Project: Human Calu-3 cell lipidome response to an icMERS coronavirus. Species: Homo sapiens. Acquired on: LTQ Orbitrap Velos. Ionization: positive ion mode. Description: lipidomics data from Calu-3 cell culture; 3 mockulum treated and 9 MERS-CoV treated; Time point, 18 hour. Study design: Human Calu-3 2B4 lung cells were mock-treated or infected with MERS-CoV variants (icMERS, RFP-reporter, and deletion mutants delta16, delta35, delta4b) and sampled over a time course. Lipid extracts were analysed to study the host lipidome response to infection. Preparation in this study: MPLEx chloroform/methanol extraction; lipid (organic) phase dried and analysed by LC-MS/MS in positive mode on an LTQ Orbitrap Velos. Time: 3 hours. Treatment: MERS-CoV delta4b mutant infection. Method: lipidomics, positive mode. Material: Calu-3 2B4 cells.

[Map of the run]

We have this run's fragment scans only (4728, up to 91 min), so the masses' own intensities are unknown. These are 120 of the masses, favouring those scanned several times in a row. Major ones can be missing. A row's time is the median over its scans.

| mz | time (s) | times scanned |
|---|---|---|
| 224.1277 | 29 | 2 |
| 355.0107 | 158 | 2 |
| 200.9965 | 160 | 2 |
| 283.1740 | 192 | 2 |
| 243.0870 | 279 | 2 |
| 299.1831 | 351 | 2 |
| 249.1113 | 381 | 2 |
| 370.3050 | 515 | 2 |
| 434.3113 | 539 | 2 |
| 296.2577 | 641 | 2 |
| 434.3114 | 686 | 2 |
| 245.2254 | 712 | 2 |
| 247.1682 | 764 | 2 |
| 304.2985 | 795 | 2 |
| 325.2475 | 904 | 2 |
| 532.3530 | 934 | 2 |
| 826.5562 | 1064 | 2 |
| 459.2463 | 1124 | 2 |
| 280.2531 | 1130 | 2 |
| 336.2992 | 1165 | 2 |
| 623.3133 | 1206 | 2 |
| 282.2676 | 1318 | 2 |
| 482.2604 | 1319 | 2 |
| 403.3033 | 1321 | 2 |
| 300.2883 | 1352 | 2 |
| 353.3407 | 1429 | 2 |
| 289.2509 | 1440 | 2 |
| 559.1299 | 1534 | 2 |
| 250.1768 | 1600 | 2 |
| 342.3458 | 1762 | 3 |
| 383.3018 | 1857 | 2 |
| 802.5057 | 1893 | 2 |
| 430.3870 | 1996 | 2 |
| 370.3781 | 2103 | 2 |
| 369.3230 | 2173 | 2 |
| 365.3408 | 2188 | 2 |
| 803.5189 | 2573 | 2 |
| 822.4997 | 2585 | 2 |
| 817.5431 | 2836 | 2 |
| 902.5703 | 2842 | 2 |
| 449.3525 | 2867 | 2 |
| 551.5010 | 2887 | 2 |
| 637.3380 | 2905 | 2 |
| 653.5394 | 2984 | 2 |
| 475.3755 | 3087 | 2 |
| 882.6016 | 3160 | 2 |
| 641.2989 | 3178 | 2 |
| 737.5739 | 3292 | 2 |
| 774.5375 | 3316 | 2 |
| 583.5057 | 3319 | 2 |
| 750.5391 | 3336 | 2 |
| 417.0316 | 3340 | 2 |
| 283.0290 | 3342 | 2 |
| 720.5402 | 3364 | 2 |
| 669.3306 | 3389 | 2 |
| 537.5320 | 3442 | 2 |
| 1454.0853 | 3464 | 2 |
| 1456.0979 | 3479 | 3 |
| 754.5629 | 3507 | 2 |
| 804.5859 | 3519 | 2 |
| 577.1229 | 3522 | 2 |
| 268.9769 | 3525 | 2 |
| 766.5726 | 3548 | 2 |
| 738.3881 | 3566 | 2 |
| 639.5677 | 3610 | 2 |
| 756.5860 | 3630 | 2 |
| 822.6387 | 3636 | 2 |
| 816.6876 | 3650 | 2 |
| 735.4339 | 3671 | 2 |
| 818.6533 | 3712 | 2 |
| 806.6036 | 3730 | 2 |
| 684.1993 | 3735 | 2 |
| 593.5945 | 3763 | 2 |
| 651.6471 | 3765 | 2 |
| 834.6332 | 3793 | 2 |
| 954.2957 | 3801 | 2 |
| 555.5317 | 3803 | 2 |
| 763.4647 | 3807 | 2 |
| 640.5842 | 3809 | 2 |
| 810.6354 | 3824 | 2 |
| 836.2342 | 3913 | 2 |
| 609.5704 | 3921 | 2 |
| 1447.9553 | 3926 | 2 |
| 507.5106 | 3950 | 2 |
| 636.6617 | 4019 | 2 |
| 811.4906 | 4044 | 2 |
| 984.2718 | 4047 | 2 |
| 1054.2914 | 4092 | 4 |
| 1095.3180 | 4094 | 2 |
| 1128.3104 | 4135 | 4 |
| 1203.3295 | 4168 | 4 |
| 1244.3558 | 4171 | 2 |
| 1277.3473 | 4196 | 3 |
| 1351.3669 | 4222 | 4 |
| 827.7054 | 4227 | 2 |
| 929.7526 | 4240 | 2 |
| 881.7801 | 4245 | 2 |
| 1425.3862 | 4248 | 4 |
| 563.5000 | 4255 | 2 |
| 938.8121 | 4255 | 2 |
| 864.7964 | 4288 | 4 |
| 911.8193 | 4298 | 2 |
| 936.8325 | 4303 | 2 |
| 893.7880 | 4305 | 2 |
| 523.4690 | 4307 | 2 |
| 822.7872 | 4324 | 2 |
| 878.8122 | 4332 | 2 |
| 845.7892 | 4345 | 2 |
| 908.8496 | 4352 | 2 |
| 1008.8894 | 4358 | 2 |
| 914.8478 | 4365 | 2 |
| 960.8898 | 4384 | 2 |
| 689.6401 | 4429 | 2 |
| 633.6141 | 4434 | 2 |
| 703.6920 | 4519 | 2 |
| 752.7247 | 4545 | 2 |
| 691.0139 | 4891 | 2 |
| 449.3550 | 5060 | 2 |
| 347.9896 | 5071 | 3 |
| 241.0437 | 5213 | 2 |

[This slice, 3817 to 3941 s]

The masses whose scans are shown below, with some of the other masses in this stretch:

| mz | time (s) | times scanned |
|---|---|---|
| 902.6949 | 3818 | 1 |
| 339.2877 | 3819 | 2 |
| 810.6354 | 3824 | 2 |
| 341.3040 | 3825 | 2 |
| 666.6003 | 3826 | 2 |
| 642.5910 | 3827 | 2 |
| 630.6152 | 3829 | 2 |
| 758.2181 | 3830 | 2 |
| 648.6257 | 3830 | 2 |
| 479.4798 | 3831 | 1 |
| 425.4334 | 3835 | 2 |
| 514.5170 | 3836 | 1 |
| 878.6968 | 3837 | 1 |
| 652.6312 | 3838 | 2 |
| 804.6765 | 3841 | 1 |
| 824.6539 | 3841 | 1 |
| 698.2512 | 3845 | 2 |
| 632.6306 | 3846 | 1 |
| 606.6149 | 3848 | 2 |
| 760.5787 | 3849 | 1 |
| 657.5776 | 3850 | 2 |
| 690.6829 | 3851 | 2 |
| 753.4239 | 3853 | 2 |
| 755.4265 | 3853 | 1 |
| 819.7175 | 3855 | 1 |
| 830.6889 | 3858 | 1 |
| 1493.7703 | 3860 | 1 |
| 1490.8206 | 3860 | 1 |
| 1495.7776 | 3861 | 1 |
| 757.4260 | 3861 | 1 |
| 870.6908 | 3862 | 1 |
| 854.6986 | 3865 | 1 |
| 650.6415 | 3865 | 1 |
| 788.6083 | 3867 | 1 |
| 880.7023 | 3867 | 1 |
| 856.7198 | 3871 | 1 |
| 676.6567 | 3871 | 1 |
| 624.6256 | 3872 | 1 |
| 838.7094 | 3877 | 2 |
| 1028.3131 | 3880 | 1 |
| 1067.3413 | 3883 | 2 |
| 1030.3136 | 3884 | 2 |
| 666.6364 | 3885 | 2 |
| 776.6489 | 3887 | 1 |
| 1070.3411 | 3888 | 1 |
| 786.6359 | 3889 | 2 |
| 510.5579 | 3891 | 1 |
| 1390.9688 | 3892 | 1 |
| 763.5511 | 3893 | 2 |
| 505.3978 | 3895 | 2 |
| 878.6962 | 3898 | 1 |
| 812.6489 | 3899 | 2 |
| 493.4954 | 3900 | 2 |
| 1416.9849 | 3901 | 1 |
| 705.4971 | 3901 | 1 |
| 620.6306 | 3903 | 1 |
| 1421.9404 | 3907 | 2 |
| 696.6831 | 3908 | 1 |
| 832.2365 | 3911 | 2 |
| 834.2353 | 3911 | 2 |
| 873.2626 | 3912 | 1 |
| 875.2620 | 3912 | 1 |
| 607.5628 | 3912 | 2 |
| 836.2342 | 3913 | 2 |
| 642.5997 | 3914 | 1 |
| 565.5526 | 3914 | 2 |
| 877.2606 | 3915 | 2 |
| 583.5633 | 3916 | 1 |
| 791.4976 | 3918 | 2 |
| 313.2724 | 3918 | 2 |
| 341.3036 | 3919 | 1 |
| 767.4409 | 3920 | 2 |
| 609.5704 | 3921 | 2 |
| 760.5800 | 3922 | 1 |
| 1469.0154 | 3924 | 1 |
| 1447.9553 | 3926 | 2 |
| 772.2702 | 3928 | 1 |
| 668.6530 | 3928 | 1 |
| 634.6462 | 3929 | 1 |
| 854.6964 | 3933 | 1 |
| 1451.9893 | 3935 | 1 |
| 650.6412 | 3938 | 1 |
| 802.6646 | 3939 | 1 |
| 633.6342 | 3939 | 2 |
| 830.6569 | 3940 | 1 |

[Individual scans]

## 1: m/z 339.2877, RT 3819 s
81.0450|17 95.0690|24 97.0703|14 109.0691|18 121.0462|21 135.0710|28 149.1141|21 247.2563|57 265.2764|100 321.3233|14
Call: Ion formula C21H39O3+; adduct and structure open. This scan alone may not settle the call. Some main peaks are unassigned, so the spectrum may be mixed.

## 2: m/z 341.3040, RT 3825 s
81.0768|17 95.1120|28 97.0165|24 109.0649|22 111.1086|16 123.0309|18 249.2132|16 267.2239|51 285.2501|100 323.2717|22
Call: Ion formula C21H41O3+; adduct and structure open. This scan alone may not settle the call. Some main peaks are unassigned, so the spectrum may be mixed.

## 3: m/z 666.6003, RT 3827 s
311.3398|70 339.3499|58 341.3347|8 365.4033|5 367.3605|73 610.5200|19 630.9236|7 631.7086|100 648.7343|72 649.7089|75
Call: Best ion formula, uncertain: C41H80NO5+. This scan alone may not settle the call. Some main peaks are unassigned, so the spectrum may be mixed.

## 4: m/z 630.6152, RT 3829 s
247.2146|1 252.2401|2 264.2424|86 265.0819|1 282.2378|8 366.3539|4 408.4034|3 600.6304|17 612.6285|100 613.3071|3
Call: Best ion formula, uncertain: C42H80NO2+. Another ion of the same compound would help confirm this. Some main peaks are unassigned, so the spectrum may be mixed.

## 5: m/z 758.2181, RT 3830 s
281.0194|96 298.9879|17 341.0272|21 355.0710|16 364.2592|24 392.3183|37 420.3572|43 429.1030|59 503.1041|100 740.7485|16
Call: Likely siloxane background ion. This scan alone may not settle the call. (p = 0.93)

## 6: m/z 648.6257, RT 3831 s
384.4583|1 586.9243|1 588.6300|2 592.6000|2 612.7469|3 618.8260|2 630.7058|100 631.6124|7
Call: Ion formula C42H82NO3+; adduct and structure open. This scan alone may not settle the call. Some main peaks are unassigned, so the spectrum may be mixed.

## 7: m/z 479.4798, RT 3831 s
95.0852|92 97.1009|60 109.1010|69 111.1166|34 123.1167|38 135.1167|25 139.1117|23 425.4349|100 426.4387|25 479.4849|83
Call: Tentative formulas, best first: C32H63O2+ 0.86. Assuming C32H63O2+: assigned product ions: 425.4349 C28H57O2+, 139.1117 C9H15O+, 135.1167 C10H15+, 123.1167 C9H15+, 111.1166 C8H15+, 109.1010 C8H13+, 97.1009 C7H13+, 95.0852 C7H11+.

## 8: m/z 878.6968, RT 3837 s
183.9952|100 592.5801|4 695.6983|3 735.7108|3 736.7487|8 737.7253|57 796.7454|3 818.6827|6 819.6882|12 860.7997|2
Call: Probably PC O-44:5, C52H96NO7P, as [M+H]+. Another ion of the same compound would help confirm this. (p = 0.81).
Peaks:
- m/z 592.5801 C42H74N+
- m/z 819.6882 C50H94NO5P+•

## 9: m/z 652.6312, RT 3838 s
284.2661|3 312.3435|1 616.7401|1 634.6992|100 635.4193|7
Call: Likely inorganic or metal-containing ion. (p = 0.65)

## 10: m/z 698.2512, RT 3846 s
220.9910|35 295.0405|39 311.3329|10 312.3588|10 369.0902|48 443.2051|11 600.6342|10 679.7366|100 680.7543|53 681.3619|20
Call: Likely siloxane background ion. This scan alone may not settle the call. (p = 0.93)

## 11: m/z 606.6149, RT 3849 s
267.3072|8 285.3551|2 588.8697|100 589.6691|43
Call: Ion formula C40H80NO2+; adduct and structure open. This scan alone may not settle the call. Some main peaks are unassigned, so the spectrum may be mixed.

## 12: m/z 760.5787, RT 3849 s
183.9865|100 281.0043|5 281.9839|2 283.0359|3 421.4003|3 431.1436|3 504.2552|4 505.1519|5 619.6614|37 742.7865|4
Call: Best ion formula, uncertain: C42H83NO8P+. This scan alone may not settle the call.

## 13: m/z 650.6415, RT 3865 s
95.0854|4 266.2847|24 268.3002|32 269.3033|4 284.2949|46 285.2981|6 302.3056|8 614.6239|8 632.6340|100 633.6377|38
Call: Tentatively the lipid Cer 42:1;O2 (C42H83NO3, [M+H]+). (p = 0.65).
Peaks:
- m/z 266.2847 C18H36N+
- m/z 268.3002 C18H38N+
- m/z 284.2949 C18H38NO+
- m/z 302.3056 C18H40NO2+
- m/z 614.6239 C42H80NO+ (loss of 2 H2O)
- m/z 632.6340 C42H82NO2+ (loss of H2O)

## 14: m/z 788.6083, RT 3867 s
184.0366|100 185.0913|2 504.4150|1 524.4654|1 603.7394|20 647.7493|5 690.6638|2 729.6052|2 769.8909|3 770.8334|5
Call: Best ion formula, uncertain: C44H87NO8P+. (p = 0.71). Likely class: Glycerophospholipids. This scan alone may not settle the call.
Peaks:
- m/z 184.0366 C4H11NO5P+

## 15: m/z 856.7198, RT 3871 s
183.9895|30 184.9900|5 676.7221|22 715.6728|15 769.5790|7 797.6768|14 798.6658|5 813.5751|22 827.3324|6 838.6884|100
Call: Tentatively the lipid HexCer 44:1;O3 (C50H97NO9, [M+H]+). This scan alone may not settle the call. (p = 0.66).
Peaks:
- m/z 838.6884 C50H94O9+•

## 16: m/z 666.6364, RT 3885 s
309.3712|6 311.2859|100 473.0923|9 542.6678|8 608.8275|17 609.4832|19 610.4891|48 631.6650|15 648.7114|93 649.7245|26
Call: Best ion formula, uncertain: C42H84NO4+. Some main peaks are unassigned, so the spectrum may be mixed.

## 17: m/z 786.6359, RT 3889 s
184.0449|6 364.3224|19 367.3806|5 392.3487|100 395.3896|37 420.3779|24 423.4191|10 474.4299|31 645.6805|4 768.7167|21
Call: Ion formula C45H89NO7P+; adduct and structure open. This scan alone may not settle the call.

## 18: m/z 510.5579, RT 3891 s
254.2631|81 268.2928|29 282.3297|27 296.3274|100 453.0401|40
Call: Ion formula C34H72NO+; adduct and structure open. This scan alone may not settle the call.

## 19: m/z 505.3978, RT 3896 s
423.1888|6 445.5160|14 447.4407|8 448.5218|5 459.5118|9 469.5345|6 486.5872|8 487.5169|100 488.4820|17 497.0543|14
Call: Best ion formula, uncertain: C30H53N2O4+. This scan alone may not settle the call.

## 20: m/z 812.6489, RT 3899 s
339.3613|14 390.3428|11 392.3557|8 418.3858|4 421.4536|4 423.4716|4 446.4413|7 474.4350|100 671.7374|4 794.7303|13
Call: Ion formula C47H91NO7P+; adduct and structure open. (p = 0.97). Likely class: Glycerophospholipids. This scan alone may not settle the call.
Peaks:
- m/z 339.3613 C23H47O+

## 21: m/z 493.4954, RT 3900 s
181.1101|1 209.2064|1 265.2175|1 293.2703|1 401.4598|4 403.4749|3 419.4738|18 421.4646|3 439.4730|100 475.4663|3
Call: Ion formula C33H65O2+; adduct and structure open. Another ion of the same compound would help confirm this. Some main peaks are unassigned, so the spectrum may be mixed.

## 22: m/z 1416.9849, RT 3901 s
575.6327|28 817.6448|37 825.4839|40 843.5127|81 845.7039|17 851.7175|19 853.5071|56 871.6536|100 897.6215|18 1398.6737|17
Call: Best ion formula, uncertain: C77H144NO17P2+. Some main peaks are unassigned, so the spectrum may be mixed.

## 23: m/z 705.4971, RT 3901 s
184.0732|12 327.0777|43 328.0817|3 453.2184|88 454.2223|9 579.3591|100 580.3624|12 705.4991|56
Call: Best ion formula, uncertain: C45H70O4P+. (p = 0.67).
Chance of each structure for C45H69O4P [M+H]+:
- tris(2-nonylphenyl) phosphate, CCCCCCCCCc1ccccc1OP(=O)(Oc1ccccc1CCCCCCCCC)Oc1ccccc1CCCCCCCCC 0.09
- tris[2-(7-methyloctyl)phenyl] phosphate, CC(C)CCCCCCc1ccccc1OP(=O)(Oc1ccccc1CCCCCCC(C)C)Oc1ccccc1CCCCCCC(C)C 0.07
- tris(4-nonylphenyl) phosphate, CCCCCCCCCc1ccc(OP(=O)(Oc2ccc(CCCCCCCCC)cc2)Oc2ccc(CCCCCCCCC)cc2)cc1 0.07
- CCCCCCC(C)(C)c1ccc(OP(=O)(Oc2ccc(C(C)(C)CCCCCC)cc2)Oc2ccc(C(C)(C)CCCCCC)cc2)cc1 (in silico) 0.04
- other 0.73
Peaks:
- m/z 327.0777 C18H16O4P+
- m/z 453.2184 C27H34O4P+
- m/z 579.3591 C36H52O4P+
- m/z 705.4991 precursor

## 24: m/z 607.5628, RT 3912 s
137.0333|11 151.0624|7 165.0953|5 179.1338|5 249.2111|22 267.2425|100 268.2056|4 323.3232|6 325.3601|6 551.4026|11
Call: Ion formula C39H75O4+; adduct and structure open. This scan alone may not settle the call.

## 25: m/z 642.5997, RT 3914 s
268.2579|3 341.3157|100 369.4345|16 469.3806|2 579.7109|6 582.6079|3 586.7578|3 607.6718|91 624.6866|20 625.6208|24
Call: Best ion formula, uncertain: C39H80NO5+. This scan alone may not settle the call.

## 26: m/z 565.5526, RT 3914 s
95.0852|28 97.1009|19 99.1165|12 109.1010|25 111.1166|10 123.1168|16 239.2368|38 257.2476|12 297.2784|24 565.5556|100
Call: Best ion formula, uncertain: C37H73O3+. Another ion of the same compound would help confirm this. (p = 0.52).
Peaks:
- m/z 95.0852 C7H11+
- m/z 97.1009 C7H13+
- m/z 99.1165 C7H15+
- m/z 109.1010 C8H13+
- m/z 111.1166 C8H15+
- m/z 123.1168 C9H15+
- m/z 239.2368 C16H31O+
- m/z 257.2476 C16H33O2+
- m/z 297.2784 C19H37O2+
- m/z 565.5556 precursor

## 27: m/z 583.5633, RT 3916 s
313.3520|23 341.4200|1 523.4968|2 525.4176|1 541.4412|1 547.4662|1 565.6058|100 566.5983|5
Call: Best ion formula, uncertain: C37H75O4+. This scan alone may not settle the call. Some main peaks are unassigned, so the spectrum may be mixed.

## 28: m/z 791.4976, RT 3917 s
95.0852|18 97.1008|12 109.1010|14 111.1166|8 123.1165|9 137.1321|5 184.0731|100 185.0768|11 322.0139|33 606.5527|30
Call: Small ions: 123.1165 C9H15+, 111.1166 C8H15+, 109.1010 C8H13+, 97.1008 C7H13+, 95.0852 C7H11+.

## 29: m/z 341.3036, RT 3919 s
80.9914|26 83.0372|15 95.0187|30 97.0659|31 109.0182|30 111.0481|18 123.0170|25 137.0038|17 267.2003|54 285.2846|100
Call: Best ion formula, uncertain: C21H41O3+. Some main peaks are unassigned, so the spectrum may be mixed.

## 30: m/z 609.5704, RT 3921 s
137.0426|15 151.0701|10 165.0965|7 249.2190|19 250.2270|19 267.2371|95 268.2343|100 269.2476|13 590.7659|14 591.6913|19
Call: Best ion formula, uncertain: C39H75O4+. The selected precursor is its M+2 isotope peak.

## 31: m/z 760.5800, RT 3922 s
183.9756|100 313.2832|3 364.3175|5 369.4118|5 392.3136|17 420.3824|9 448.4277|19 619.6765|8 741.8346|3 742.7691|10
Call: Tentatively the lipid PC 34:1 (C42H82NO8P, [M+H]+). (p = 0.51).
Peaks:
- m/z 420.3824 C27H50NO2+

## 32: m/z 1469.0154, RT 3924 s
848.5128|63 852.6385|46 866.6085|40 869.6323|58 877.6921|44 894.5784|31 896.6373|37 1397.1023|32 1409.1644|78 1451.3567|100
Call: Best ion formula, uncertain: C81H148NO17P2+.

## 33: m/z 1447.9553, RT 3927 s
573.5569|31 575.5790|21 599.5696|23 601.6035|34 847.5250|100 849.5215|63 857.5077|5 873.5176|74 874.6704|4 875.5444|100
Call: Best ion formula, uncertain: C79H142NaO17P2+. Another ion of the same compound would help confirm this. Some main peaks are unassigned, so the spectrum may be mixed.

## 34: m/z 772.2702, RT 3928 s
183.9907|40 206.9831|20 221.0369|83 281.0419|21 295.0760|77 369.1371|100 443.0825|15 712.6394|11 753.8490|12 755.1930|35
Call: Likely siloxane background ion. This scan alone may not settle the call. (p = 0.93)

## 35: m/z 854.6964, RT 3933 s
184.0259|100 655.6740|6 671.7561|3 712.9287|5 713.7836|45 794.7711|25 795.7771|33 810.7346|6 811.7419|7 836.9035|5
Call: Best ion formula, uncertain: C50H97NO7P+. This scan alone may not settle the call.

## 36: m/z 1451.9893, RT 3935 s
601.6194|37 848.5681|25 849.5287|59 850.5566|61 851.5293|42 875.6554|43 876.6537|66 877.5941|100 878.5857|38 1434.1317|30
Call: Best ion formula, uncertain: C81H145O17P2+. Another ion of the same compound would help confirm this. Some main peaks are unassigned, so the spectrum may be mixed.

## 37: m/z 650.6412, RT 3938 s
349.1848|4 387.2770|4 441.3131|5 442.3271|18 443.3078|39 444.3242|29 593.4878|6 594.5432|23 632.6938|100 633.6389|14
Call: Best ion formula, uncertain: C42H84NO3+. This scan alone may not settle the call.

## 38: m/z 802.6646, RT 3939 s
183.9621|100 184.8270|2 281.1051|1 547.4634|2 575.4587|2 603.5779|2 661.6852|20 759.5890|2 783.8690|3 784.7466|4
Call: Best ion formula, uncertain: C46H93NO7P+. This scan alone may not settle the call.

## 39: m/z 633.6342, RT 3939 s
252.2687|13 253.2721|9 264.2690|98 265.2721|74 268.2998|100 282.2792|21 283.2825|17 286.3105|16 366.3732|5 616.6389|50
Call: Tentatively the lipid Cer 42:1;O2 (C42H83NO3, [M+H-H2O]+). The selected precursor is its M+1 isotope peak. (p = 0.61)

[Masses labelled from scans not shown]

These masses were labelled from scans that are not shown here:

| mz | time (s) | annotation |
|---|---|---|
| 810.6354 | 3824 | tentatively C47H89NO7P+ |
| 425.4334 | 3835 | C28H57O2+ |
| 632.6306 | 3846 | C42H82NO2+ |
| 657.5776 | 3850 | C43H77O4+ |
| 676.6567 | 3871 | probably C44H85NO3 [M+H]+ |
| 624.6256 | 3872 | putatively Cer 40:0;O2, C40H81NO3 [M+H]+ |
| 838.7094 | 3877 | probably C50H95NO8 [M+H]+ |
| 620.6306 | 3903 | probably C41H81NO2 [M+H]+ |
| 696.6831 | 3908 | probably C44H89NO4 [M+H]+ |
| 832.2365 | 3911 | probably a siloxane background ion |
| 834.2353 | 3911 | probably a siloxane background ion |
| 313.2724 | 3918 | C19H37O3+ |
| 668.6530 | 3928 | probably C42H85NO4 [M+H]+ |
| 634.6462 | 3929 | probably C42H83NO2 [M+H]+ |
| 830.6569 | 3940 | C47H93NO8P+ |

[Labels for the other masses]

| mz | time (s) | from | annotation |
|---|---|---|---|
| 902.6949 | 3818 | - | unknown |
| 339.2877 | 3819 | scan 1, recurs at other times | probably C21H39O3+ (the spectrum may be mixed) (perhaps background, or a peak's tail) |
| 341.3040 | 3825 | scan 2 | probably C21H41O3+ (the spectrum may be mixed) |
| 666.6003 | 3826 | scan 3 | tentatively C41H80NO5+ (the spectrum may be mixed) |
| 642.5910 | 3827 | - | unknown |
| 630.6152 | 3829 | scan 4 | tentatively C42H80NO2+ (the spectrum may be mixed) |
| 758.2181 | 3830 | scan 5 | probably a siloxane background ion |
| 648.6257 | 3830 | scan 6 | probably C42H82NO3+ (the spectrum may be mixed) |
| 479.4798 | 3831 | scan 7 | unknown |
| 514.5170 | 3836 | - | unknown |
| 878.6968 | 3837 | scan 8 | likely PC O-44:5, C52H96NO7P [M+H]+ |
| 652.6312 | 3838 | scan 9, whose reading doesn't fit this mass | unknown |
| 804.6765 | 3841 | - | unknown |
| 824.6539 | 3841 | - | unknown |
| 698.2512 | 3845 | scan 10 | probably a siloxane background ion |
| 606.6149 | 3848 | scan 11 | probably C40H80NO2+ (the spectrum may be mixed) |
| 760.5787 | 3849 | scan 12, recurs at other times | tentatively C42H83NO8P+ (perhaps background, or a peak's tail) |
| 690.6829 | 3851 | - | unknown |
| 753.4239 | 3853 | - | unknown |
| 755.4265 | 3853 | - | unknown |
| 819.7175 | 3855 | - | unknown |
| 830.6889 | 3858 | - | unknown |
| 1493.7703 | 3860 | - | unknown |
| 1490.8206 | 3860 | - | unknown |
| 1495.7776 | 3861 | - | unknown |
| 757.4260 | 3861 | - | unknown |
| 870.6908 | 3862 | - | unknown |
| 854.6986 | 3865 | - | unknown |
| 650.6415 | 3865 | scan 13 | tentatively Cer 42:1;O2, C42H83NO3 [M+H]+ |
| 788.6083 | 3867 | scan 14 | tentatively C44H87NO8P+ |
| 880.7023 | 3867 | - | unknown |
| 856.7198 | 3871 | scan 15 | tentatively HexCer 44:1;O3, C50H97NO9 [M+H]+ |
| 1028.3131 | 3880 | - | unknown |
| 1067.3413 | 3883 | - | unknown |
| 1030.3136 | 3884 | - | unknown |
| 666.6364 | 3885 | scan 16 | tentatively C42H84NO4+ (the spectrum may be mixed) |
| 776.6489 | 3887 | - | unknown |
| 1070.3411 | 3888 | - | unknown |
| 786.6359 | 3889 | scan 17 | probably C45H89NO7P+ |
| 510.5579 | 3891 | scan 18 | probably C34H72NO+ |
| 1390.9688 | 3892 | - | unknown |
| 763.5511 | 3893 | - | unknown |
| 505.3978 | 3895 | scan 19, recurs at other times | tentatively C30H53N2O4+ (perhaps background, or a peak's tail) |
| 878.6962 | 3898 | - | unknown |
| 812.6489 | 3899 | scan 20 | probably C47H91NO7P+ |
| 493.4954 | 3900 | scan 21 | probably C33H65O2+ (the spectrum may be mixed) |
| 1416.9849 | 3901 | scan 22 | tentatively C77H144NO17P2+ (the spectrum may be mixed) |
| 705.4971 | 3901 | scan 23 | tentatively C45H70O4P+ |
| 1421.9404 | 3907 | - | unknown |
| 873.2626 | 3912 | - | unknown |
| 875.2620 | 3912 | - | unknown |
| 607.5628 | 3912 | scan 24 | probably C39H75O4+ |
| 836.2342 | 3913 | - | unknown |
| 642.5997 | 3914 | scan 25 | tentatively C39H80NO5+ |
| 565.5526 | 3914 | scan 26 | tentatively C37H73O3+ |
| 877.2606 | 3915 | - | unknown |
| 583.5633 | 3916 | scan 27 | tentatively C37H75O4+ (the spectrum may be mixed) |
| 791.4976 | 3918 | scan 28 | unknown |
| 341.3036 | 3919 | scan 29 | tentatively C21H41O3+ (the spectrum may be mixed) |
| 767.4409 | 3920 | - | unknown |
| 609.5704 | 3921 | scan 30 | perhaps an isotope peak of C39H75O4+ |
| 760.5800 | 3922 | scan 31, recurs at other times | tentatively PC 34:1, C42H82NO8P [M+H]+ (perhaps background, or a peak's tail) |
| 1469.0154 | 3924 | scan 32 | tentatively C81H148NO17P2+ |
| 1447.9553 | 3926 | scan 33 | tentatively C79H142NaO17P2+ (the spectrum may be mixed) |
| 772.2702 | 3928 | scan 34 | probably a siloxane background ion |
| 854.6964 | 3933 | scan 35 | tentatively C50H97NO7P+ |
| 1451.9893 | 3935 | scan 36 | tentatively C81H145O17P2+ (the spectrum may be mixed) |
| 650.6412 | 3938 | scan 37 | tentatively C42H84NO3+ |
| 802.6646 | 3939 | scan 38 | tentatively C46H93NO7P+ |
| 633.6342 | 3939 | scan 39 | perhaps an isotope peak of C42H82NO2+ |